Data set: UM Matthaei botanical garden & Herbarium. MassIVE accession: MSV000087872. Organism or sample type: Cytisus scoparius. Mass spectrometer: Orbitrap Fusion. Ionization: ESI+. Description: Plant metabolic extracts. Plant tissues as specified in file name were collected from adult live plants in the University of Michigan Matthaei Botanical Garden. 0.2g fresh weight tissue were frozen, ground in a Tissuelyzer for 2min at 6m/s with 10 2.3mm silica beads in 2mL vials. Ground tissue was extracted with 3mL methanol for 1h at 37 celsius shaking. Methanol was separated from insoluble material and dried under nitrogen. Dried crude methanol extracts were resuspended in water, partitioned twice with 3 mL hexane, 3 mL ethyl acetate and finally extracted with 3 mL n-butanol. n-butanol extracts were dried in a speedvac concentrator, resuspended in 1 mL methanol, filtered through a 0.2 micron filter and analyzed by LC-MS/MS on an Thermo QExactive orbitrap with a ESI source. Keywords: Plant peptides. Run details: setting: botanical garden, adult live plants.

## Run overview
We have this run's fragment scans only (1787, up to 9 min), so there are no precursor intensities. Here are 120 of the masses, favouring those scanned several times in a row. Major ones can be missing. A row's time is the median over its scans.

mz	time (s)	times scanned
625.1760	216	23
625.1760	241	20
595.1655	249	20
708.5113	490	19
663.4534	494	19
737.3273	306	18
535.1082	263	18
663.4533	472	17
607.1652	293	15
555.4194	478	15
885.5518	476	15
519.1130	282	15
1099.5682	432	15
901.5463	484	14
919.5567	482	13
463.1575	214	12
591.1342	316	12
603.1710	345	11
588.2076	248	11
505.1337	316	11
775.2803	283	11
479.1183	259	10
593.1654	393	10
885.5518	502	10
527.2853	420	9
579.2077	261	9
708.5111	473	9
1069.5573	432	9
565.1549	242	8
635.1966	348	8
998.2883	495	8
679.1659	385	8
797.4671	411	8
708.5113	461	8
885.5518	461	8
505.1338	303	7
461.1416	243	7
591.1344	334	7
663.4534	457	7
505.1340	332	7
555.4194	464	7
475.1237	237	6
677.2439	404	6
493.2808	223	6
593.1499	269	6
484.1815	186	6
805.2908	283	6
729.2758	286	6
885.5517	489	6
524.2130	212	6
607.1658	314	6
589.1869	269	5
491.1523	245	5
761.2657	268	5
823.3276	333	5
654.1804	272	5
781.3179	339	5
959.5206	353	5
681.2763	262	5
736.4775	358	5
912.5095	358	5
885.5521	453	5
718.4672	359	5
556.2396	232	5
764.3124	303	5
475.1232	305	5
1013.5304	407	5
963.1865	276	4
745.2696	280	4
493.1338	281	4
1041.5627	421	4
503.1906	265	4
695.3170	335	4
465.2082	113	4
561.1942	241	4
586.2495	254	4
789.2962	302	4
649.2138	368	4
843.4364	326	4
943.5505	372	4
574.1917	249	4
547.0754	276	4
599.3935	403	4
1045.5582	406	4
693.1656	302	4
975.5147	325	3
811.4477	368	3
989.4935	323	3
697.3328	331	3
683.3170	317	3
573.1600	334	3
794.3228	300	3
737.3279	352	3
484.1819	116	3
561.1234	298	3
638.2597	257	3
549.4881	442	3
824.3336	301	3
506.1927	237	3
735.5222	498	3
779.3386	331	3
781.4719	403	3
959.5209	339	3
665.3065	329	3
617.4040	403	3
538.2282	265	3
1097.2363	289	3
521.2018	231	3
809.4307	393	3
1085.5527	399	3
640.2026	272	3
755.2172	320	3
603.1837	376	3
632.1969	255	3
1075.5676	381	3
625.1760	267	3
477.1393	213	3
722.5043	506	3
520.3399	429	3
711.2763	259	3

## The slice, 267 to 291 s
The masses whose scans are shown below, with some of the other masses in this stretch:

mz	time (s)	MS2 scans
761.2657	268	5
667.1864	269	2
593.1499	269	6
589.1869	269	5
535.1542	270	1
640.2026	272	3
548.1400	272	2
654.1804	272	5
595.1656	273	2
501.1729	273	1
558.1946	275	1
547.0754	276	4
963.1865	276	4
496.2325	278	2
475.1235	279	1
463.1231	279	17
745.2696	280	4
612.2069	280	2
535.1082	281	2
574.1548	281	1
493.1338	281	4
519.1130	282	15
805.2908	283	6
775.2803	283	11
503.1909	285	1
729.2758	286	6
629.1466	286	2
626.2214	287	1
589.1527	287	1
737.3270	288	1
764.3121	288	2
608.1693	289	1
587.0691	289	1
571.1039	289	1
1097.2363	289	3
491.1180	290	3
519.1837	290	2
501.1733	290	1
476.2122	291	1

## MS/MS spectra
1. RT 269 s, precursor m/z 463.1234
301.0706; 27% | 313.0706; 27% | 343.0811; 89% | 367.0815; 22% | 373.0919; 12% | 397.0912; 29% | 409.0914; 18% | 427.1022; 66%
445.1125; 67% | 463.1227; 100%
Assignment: The ion is C22H23O11+. (p = 1.00). Likely class: Flavonoids.
Assigned peaks:
  301.0706 = C16H13O6+
  313.0706 = C17H13O6+
  343.0811 = C18H15O7+
  367.0815 = C20H15O7+
  373.0919 = C19H17O8+ (C3H6O3 lost)
  397.0912 = C21H17O8+
  409.0914 = C22H17O8+ (3 H2O lost)
  427.1022 = C22H19O9+ (2 H2O lost)
  445.1125 = C22H21O10+ (H2O lost)
  463.1227 = precursor

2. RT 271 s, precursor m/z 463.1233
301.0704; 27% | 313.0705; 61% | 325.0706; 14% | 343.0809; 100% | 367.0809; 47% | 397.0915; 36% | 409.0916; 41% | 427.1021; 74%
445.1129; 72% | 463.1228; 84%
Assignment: The ion is C22H23O11+. (p = 1.00). Likely class: Flavonoids.
Assigned peaks:
  301.0704 = C16H13O6+
  313.0705 = C17H13O6+
  325.0706 = C18H13O6+
  343.0809 = C18H15O7+
  367.0809 = C20H15O7+
  397.0915 = C21H17O8+
  409.0916 = C22H17O8+ (3 H2O lost)
  427.1021 = C22H19O9+ (2 H2O lost)
  445.1129 = C22H21O10+ (H2O lost)
  463.1228 = precursor

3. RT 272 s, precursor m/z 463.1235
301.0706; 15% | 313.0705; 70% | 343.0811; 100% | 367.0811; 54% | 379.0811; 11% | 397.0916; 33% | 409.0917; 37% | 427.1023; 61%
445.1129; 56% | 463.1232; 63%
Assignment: The ion is C22H23O11+. (p = 1.00).
Assigned peaks:
  301.0706 = C16H13O6+
  313.0705 = C17H13O6+
  343.0811 = C18H15O7+
  367.0811 = C20H15O7+
  379.0811 = C21H15O7+
  397.0916 = C21H17O8+
  409.0917 = C22H17O8+ (3 H2O lost)
  427.1023 = C22H19O9+ (2 H2O lost)
  445.1129 = C22H21O10+ (H2O lost)
  463.1232 = precursor

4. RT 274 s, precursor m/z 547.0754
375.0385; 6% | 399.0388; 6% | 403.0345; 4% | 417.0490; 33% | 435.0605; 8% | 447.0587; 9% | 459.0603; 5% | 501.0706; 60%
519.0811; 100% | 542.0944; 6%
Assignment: Formula only (level 4): ion C21H23O15S+; adduct uncertain.
Assigned peaks:
  375.0385 = C14H15O10S+
  403.0345 = C15H15O11S+
  417.0490 = C16H17O11S+
  435.0605 = C16H19O12S+
  447.0587 = C17H19O12S+
  459.0603 = C18H19O12S+ (C3H4O3 lost)
  501.0706 = C20H21O13S+ (CH2O2 lost)
  519.0811 = C20H23O14S+ (CO lost)

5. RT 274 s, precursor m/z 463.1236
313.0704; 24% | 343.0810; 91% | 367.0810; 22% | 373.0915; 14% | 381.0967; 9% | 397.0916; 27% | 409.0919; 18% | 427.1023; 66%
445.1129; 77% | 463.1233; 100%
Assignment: The ion is C22H23O11+. (p = 1.00).
Assigned peaks:
  313.0704 = C17H13O6+
  343.0810 = C18H15O7+
  367.0810 = C20H15O7+
  373.0915 = C19H17O8+ (C3H6O3 lost)
  381.0967 = C21H17O7+
  397.0916 = C21H17O8+
  409.0919 = C22H17O8+ (3 H2O lost)
  427.1023 = C22H19O9+ (2 H2O lost)
  445.1129 = C22H21O10+ (H2O lost)
  463.1233 = precursor

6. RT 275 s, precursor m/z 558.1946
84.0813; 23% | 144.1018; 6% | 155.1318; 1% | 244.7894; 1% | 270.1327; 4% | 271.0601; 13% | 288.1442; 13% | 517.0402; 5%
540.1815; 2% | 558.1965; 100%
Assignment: Candidate ion formulas, none certain: C26H33NNaO11+ 0.77. If right, neutral C26H33NO11, [M+Na]+. Under C26H33NNaO11+: fragment formulas: 540.1815 C26H31NNaO10+, 288.1442 C13H22NO6+, 271.0601 C15H11O5+, 270.1327 C13H20NO5+, 144.1018 C7H14NO2+, 84.0813 C5H10N+.

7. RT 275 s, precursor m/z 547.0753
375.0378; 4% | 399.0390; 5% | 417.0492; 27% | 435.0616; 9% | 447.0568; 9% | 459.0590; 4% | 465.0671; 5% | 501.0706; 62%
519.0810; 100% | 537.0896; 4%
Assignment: Losses from the precursor: CO to 519.0810, CH2O2 to 501.0706.

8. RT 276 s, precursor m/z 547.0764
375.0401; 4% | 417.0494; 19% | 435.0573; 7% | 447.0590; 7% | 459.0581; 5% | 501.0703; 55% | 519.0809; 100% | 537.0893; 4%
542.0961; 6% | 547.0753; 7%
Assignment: Candidate ion formulas, none certain: C21H23O15S+ 0.52. Under C21H23O15S+: fragment formulas: 519.0809 C20H23O14S+, 501.0703 C20H21O13S+, 459.0581 C18H19O12S+, 447.0590 C17H19O12S+, 417.0494 C16H17O11S+. Losses from the precursor: CO to 519.0809, CH2O2 to 501.0703.

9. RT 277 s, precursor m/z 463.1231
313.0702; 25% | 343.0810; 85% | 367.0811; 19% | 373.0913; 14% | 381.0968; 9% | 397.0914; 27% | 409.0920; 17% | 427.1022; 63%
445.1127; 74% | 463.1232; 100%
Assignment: The ion is C22H23O11+. (p = 1.00).
Assigned peaks:
  313.0702 = C17H13O6+
  343.0810 = C18H15O7+
  367.0811 = C20H15O7+
  373.0913 = C19H17O8+ (C3H6O3 lost)
  381.0968 = C21H17O7+
  397.0914 = C21H17O8+
  409.0920 = C22H17O8+ (3 H2O lost)
  427.1022 = C22H19O9+ (2 H2O lost)
  445.1127 = C22H21O10+ (H2O lost)
  463.1232 = precursor

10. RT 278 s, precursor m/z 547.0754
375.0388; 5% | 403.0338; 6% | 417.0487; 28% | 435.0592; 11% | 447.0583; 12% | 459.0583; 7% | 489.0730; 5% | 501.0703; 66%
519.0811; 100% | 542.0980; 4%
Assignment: Candidate ion formulas, none certain: C21H23O15S+ 0.58. Under C21H23O15S+: assigned ions: 519.0811 C20H23O14S+, 501.0703 C20H21O13S+, 459.0583 C18H19O12S+, 447.0583 C17H19O12S+, 435.0592 C16H19O12S+, 417.0487 C16H17O11S+, 403.0338 C15H15O11S+. Losses from the precursor: CO to 519.0811, CH2O2 to 501.0703.

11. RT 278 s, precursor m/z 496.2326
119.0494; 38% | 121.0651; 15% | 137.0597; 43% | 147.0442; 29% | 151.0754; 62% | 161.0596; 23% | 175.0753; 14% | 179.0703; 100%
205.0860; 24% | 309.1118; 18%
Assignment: Likely formula C28H33NO7 ([M+H]+, ion C28H34NO7+). (p = 0.85).
Assigned peaks:
  119.0494 = C8H7O+
  121.0651 = C8H9O+
  137.0597 = C8H9O2+
  147.0442 = C9H7O2+
  151.0754 = C9H11O2+
  161.0596 = C10H9O2+
  175.0753 = C11H11O2+
  179.0703 = C10H11O3+
  205.0860 = C12H13O3+
  309.1118 = C19H17O4+

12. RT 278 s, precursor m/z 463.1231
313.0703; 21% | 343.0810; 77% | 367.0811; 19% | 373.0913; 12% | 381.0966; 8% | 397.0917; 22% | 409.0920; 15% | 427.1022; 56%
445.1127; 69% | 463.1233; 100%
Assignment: The ion is C22H23O11+. (p = 1.00).
Assigned peaks:
  313.0703 = C17H13O6+
  343.0810 = C18H15O7+
  367.0811 = C20H15O7+
  373.0913 = C19H17O8+ (C3H6O3 lost)
  381.0966 = C21H17O7+
  397.0917 = C21H17O8+
  409.0920 = C22H17O8+ (3 H2O lost)
  427.1022 = C22H19O9+ (2 H2O lost)
  445.1127 = C22H21O10+ (H2O lost)
  463.1233 = precursor

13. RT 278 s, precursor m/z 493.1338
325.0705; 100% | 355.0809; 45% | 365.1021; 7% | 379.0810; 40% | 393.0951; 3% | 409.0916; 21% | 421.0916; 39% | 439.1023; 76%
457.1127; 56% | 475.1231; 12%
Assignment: The ion is C23H25O12+. (p = 1.00).
Assigned peaks:
  325.0705 = C18H13O6+
  355.0809 = C19H15O7+
  365.1021 = C21H17O6+
  379.0810 = C21H15O7+
  409.0916 = C22H17O8+
  421.0916 = C23H17O8+
  439.1023 = C23H19O9+ (3 H2O lost)
  457.1127 = C23H21O10+ (2 H2O lost)
  475.1231 = C23H23O11+ (H2O lost)

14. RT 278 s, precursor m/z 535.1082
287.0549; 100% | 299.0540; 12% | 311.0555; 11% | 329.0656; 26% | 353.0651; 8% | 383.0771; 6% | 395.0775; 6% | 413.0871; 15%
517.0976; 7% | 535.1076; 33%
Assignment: [M+H]+ of C24H22O14; a weak lead is Luteolin 7-O-(6''-malonylglucoside), O=C(O)CC(=O)OCC1OC(Oc2cc(O)c3c(=O)cc(-c4ccc(O)c(O)c4)oc3c2)C(O)C(O)C1O or something close to it. (p = 0.56).
Assigned peaks:
  287.0549 = C15H11O6+
  299.0540 = C16H11O6+
  311.0555 = C17H11O6+
  329.0656 = C17H13O7+
  353.0651 = C19H13O7+
  383.0771 = C20H15O8+
  395.0775 = C21H15O8+
  413.0871 = C21H17O9+
  517.0976 = C24H21O13+ (H2O lost)
  535.1076 = precursor

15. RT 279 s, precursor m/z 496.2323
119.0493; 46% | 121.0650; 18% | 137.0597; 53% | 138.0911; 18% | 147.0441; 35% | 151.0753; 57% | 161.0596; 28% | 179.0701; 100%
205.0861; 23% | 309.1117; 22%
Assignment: Likely formula C28H33NO7 ([M+H]+, ion C28H34NO7+). (p = 0.85).
Assigned peaks:
  119.0493 = C8H7O+
  121.0650 = C8H9O+
  137.0597 = C8H9O2+
  138.0911 = C8H12NO+
  147.0441 = C9H7O2+
  151.0753 = C9H11O2+
  161.0596 = C10H9O2+
  179.0701 = C10H11O3+
  205.0861 = C12H13O3+
  309.1117 = C19H17O4+

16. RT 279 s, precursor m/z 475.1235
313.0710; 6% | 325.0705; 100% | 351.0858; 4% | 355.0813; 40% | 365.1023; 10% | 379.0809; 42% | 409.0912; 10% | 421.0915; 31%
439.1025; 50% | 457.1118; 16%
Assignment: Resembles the [M+H]+ spectrum of Swertiajaponin (COc1cc2oc(-c3ccc(O)c(O)c3)cc(=O)c2c(O)c1C1OC(CO)C(O)C(O)C1O, m/z 463.1235); the precursor differs by +C. Likely C23H22O11, observed as [M+H]+. Treat the relationship as a lead only.
Assigned peaks:
  313.0710 = C17H13O6+
  325.0705 = C18H13O6+
  351.0858 = C20H15O6+
  355.0813 = C19H15O7+
  365.1023 = C21H17O6+
  379.0809 = C21H15O7+
  409.0912 = C22H17O8+
  421.0915 = C23H17O8+ (3 H2O lost)
  439.1025 = C23H19O9+ (2 H2O lost)
  457.1118 = C23H21O10+ (H2O lost)

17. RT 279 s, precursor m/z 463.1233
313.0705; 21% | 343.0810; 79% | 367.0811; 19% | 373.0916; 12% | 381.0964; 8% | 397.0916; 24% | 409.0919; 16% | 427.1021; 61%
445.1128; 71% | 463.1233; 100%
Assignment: The ion is C22H23O11+. (p = 1.00).
Assigned peaks:
  313.0705 = C17H13O6+
  343.0810 = C18H15O7+
  367.0811 = C20H15O7+
  373.0916 = C19H17O8+ (C3H6O3 lost)
  381.0964 = C21H17O7+
  397.0916 = C21H17O8+
  409.0919 = C22H17O8+ (3 H2O lost)
  427.1021 = C22H19O9+ (2 H2O lost)
  445.1128 = C22H21O10+ (H2O lost)
  463.1233 = precursor

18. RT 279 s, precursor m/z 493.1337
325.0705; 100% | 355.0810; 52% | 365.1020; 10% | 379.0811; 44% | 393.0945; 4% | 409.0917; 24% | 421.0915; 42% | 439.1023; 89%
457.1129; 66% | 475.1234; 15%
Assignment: The ion is C23H25O12+. (p = 1.00).
Assigned peaks:
  325.0705 = C18H13O6+
  355.0810 = C19H15O7+
  365.1020 = C21H17O6+
  379.0811 = C21H15O7+
  409.0917 = C22H17O8+
  421.0915 = C23H17O8+
  439.1023 = C23H19O9+ (3 H2O lost)
  457.1129 = C23H21O10+ (2 H2O lost)
  475.1234 = C23H23O11+ (H2O lost)

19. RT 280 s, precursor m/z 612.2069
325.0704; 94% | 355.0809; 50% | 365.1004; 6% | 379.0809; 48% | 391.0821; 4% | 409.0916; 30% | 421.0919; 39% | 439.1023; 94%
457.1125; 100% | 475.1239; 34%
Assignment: Tentative composition C31H34NO12+. (p = 0.80).
Assigned peaks:
  325.0704 = C18H13O6+
  355.0809 = C19H15O7+
  365.1004 = C21H17O6+
  379.0809 = C21H15O7+
  391.0821 = C22H15O7+
  409.0916 = C22H17O8+
  421.0919 = C23H17O8+
  439.1023 = C23H19O9+
  457.1125 = C23H21O10+
  475.1239 = C23H23O11+

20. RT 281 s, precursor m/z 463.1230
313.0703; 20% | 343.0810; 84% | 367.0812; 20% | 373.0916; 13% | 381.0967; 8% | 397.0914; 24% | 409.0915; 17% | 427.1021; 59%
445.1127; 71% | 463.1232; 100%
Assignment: The ion is C22H23O11+. (p = 1.00). Likely class: Flavonoids.
Assigned peaks:
  313.0703 = C17H13O6+
  343.0810 = C18H15O7+
  367.0812 = C20H15O7+
  373.0916 = C19H17O8+ (C3H6O3 lost)
  381.0967 = C21H17O7+
  397.0914 = C21H17O8+
  409.0915 = C22H17O8+ (3 H2O lost)
  427.1021 = C22H19O9+ (2 H2O lost)
  445.1127 = C22H21O10+ (H2O lost)
  463.1232 = precursor

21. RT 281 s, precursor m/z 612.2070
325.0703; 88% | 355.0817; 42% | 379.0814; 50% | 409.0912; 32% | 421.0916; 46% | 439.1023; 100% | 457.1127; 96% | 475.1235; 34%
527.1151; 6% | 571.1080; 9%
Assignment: Tentative composition C31H34NO12+. (p = 0.80).
Assigned peaks:
  325.0703 = C18H13O6+
  355.0817 = C19H15O7+
  379.0814 = C21H15O7+
  409.0912 = C22H17O8+
  421.0916 = C23H17O8+
  439.1023 = C23H19O9+
  457.1127 = C23H21O10+
  475.1235 = C23H23O11+

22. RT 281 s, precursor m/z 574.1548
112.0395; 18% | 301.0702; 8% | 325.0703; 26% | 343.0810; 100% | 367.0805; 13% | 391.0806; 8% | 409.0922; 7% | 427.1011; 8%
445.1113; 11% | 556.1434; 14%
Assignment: Tentative composition C27H28NO13+. (p = 0.60).
Assigned peaks:
  112.0395 = C5H6NO2+
  301.0702 = C16H13O6+
  325.0703 = C18H13O6+
  343.0810 = C18H15O7+
  367.0805 = C20H15O7+
  391.0806 = C22H15O7+
  409.0922 = C22H17O8+
  427.1011 = C22H19O9+
  445.1113 = C22H21O10+
  556.1434 = C27H26NO12+ (H2O lost)

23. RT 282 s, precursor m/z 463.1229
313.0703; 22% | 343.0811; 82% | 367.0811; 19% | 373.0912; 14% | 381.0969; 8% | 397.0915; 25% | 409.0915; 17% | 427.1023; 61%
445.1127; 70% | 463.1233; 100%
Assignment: The ion is C22H23O11+. (p = 1.00).
Assigned peaks:
  313.0703 = C17H13O6+
  343.0811 = C18H15O7+
  367.0811 = C20H15O7+
  373.0912 = C19H17O8+ (C3H6O3 lost)
  381.0969 = C21H17O7+
  397.0915 = C21H17O8+
  409.0915 = C22H17O8+ (3 H2O lost)
  427.1023 = C22H19O9+ (2 H2O lost)
  445.1127 = C22H21O10+ (H2O lost)
  463.1233 = precursor

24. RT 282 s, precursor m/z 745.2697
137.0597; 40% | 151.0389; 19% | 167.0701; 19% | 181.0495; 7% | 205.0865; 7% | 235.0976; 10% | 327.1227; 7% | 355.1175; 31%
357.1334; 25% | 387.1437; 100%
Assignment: Candidate ion formulas, none certain: C37H45O16+ 0.85. If right, neutral C37H44O16, [M+H]+. Under C37H45O16+: fragment formulas: 387.1437 C21H23O7+, 357.1334 C20H21O6+, 355.1175 C20H19O6+, 327.1227 C19H19O5+, 235.0976 C13H15O4+, 205.0865 C12H13O3+, 181.0495 C9H9O4+, 167.0701 C9H11O3+, 151.0389 C8H7O3+, 137.0597 C8H9O2+.

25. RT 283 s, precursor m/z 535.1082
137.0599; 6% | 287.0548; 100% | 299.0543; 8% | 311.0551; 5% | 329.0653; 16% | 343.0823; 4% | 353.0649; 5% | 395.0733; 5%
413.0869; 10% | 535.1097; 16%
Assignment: [M+H]+ of C24H22O14; a weak lead is Luteolin 7-O-(6''-malonylglucoside), O=C(O)CC(=O)OCC1OC(Oc2cc(O)c3c(=O)cc(-c4ccc(O)c(O)c4)oc3c2)C(O)C(O)C1O or something close to it. (p = 0.57).
Assigned peaks:
  137.0599 = C8H9O2+
  287.0548 = C15H11O6+
  299.0543 = C16H11O6+
  311.0551 = C17H11O6+
  329.0653 = C17H13O7+
  343.0823 = C18H15O7+
  353.0649 = C19H13O7+
  413.0869 = C21H17O9+
  535.1097 = precursor

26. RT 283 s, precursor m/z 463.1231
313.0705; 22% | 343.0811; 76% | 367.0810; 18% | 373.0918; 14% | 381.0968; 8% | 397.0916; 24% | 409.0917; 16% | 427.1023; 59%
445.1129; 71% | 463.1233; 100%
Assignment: The ion is C22H23O11+. (p = 1.00).
Assigned peaks:
  313.0705 = C17H13O6+
  343.0811 = C18H15O7+
  367.0810 = C20H15O7+
  373.0918 = C19H17O8+ (C3H6O3 lost)
  381.0968 = C21H17O7+
  397.0916 = C21H17O8+
  409.0917 = C22H17O8+ (3 H2O lost)
  427.1023 = C22H19O9+ (2 H2O lost)
  445.1129 = C22H21O10+ (H2O lost)
  463.1233 = precursor

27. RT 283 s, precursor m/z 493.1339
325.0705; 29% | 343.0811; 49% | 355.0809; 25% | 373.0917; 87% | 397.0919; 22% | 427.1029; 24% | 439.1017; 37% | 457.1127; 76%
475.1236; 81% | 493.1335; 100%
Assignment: The ion is C23H25O12+. (p = 1.00).
Assigned peaks:
  325.0705 = C18H13O6+
  343.0811 = C18H15O7+
  355.0809 = C19H15O7+
  373.0917 = C19H17O8+
  397.0919 = C21H17O8+
  427.1029 = C22H19O9+
  439.1017 = C23H19O9+ (3 H2O lost)
  457.1127 = C23H21O10+ (2 H2O lost)
  475.1236 = C23H23O11+ (H2O lost)
  493.1335 = precursor

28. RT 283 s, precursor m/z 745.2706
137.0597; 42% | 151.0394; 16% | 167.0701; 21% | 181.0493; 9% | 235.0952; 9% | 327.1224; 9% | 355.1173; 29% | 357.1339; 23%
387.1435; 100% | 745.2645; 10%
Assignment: Candidate ion formulas, none certain: C38H41N4O12+ 0.09.

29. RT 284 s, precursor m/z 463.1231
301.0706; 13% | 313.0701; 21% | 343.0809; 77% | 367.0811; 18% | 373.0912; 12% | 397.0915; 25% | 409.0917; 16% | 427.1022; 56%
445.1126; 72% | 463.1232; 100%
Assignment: The ion is C22H23O11+. (p = 1.00).
Assigned peaks:
  301.0706 = C16H13O6+
  313.0701 = C17H13O6+
  343.0809 = C18H15O7+
  367.0811 = C20H15O7+
  373.0912 = C19H17O8+ (C3H6O3 lost)
  397.0915 = C21H17O8+
  409.0917 = C22H17O8+ (3 H2O lost)
  427.1022 = C22H19O9+ (2 H2O lost)
  445.1126 = C22H21O10+ (H2O lost)
  463.1232 = precursor

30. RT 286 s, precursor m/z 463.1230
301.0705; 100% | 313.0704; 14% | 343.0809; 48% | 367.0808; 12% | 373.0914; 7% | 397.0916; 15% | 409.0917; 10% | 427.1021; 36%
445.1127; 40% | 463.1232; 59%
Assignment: The ion is C22H23O11+. (p = 1.00). Likely class: Flavonoids.
Assigned peaks:
  301.0705 = C16H13O6+
  313.0704 = C17H13O6+
  343.0809 = C18H15O7+
  367.0808 = C20H15O7+
  373.0914 = C19H17O8+ (C3H6O3 lost)
  397.0916 = C21H17O8+
  409.0917 = C22H17O8+ (3 H2O lost)
  427.1021 = C22H19O9+ (2 H2O lost)
  445.1127 = C22H21O10+ (H2O lost)
  463.1232 = precursor

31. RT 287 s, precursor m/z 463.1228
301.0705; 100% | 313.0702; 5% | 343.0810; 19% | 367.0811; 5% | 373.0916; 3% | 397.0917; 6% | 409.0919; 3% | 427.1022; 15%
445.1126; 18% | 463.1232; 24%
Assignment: The ion is C22H23O11+. (p = 1.00).
Assigned peaks:
  301.0705 = C16H13O6+
  313.0702 = C17H13O6+
  343.0810 = C18H15O7+
  367.0811 = C20H15O7+
  397.0917 = C21H17O8+
  427.1022 = C22H19O9+ (2 H2O lost)
  445.1126 = C22H21O10+ (H2O lost)
  463.1232 = precursor

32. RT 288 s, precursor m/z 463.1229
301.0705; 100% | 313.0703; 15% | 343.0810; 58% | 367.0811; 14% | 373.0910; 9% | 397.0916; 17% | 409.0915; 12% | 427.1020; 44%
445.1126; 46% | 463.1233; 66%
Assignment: The ion is C22H23O11+. (p = 1.00). Likely class: Flavonoids.
Assigned peaks:
  301.0705 = C16H13O6+
  313.0703 = C17H13O6+
  343.0810 = C18H15O7+
  367.0811 = C20H15O7+
  373.0910 = C19H17O8+ (C3H6O3 lost)
  397.0916 = C21H17O8+
  409.0915 = C22H17O8+ (3 H2O lost)
  427.1020 = C22H19O9+ (2 H2O lost)
  445.1126 = C22H21O10+ (H2O lost)
  463.1233 = precursor

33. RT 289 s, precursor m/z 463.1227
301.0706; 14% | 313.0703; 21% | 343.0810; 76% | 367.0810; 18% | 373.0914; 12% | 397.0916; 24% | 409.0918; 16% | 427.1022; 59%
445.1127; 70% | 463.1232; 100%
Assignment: The ion is C22H23O11+. (p = 1.00).
Assigned peaks:
  301.0706 = C16H13O6+
  313.0703 = C17H13O6+
  343.0810 = C18H15O7+
  367.0810 = C20H15O7+
  373.0914 = C19H17O8+ (C3H6O3 lost)
  397.0916 = C21H17O8+
  409.0918 = C22H17O8+ (3 H2O lost)
  427.1022 = C22H19O9+ (2 H2O lost)
  445.1127 = C22H21O10+ (H2O lost)
  463.1232 = precursor

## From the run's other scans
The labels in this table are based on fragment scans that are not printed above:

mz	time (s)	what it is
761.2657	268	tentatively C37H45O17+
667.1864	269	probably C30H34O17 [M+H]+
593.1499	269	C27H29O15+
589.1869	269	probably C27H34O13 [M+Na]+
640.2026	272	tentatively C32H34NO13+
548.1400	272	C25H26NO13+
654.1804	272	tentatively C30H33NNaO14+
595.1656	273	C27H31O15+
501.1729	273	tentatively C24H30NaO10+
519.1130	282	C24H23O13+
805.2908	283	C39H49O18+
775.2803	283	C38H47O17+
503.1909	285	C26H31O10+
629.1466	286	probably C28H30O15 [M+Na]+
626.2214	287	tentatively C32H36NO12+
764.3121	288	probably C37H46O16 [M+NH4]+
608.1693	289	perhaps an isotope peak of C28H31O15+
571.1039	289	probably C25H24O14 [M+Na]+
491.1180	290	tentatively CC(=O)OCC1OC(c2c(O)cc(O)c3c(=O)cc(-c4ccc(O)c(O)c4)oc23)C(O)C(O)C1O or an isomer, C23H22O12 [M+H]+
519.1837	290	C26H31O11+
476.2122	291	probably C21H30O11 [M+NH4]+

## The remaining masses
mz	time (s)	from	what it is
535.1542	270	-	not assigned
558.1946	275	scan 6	not assigned
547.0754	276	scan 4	C21H23O15S+
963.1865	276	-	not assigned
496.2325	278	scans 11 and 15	probably C28H33NO7 [M+H]+
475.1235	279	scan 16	probably C23H22O11 [M+H]+
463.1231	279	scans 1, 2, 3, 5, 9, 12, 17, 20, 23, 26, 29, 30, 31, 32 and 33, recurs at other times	C22H23O11+ (perhaps background, or a peak's tail)
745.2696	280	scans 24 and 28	not assigned
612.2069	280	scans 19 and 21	tentatively C31H34NO12+
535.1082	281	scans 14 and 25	tentatively Luteolin 7-O-(6''-malonylglucoside) or an isomer, C24H22O14 [M+H]+
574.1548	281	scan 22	tentatively C27H28NO13+
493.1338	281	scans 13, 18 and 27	C23H25O12+
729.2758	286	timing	probably [M+H-H2O]+ of the molecule that gives 764.3121 (C37H46O16)
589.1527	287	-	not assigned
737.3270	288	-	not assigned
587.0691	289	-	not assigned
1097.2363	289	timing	probably [2M+H]+ of the molecule that gives 571.1039 (C25H24O14)
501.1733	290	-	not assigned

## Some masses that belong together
- At 288 s, 2 masses probably come from one molecule, C37H46O16: 764.3121 [M+NH4]+ and 729.2758 [M+H-H2O]+.
- At 289 s, 2 masses probably come from one molecule, C25H24O14: 571.1039 [M+Na]+ and 1097.2363 [2M+H]+.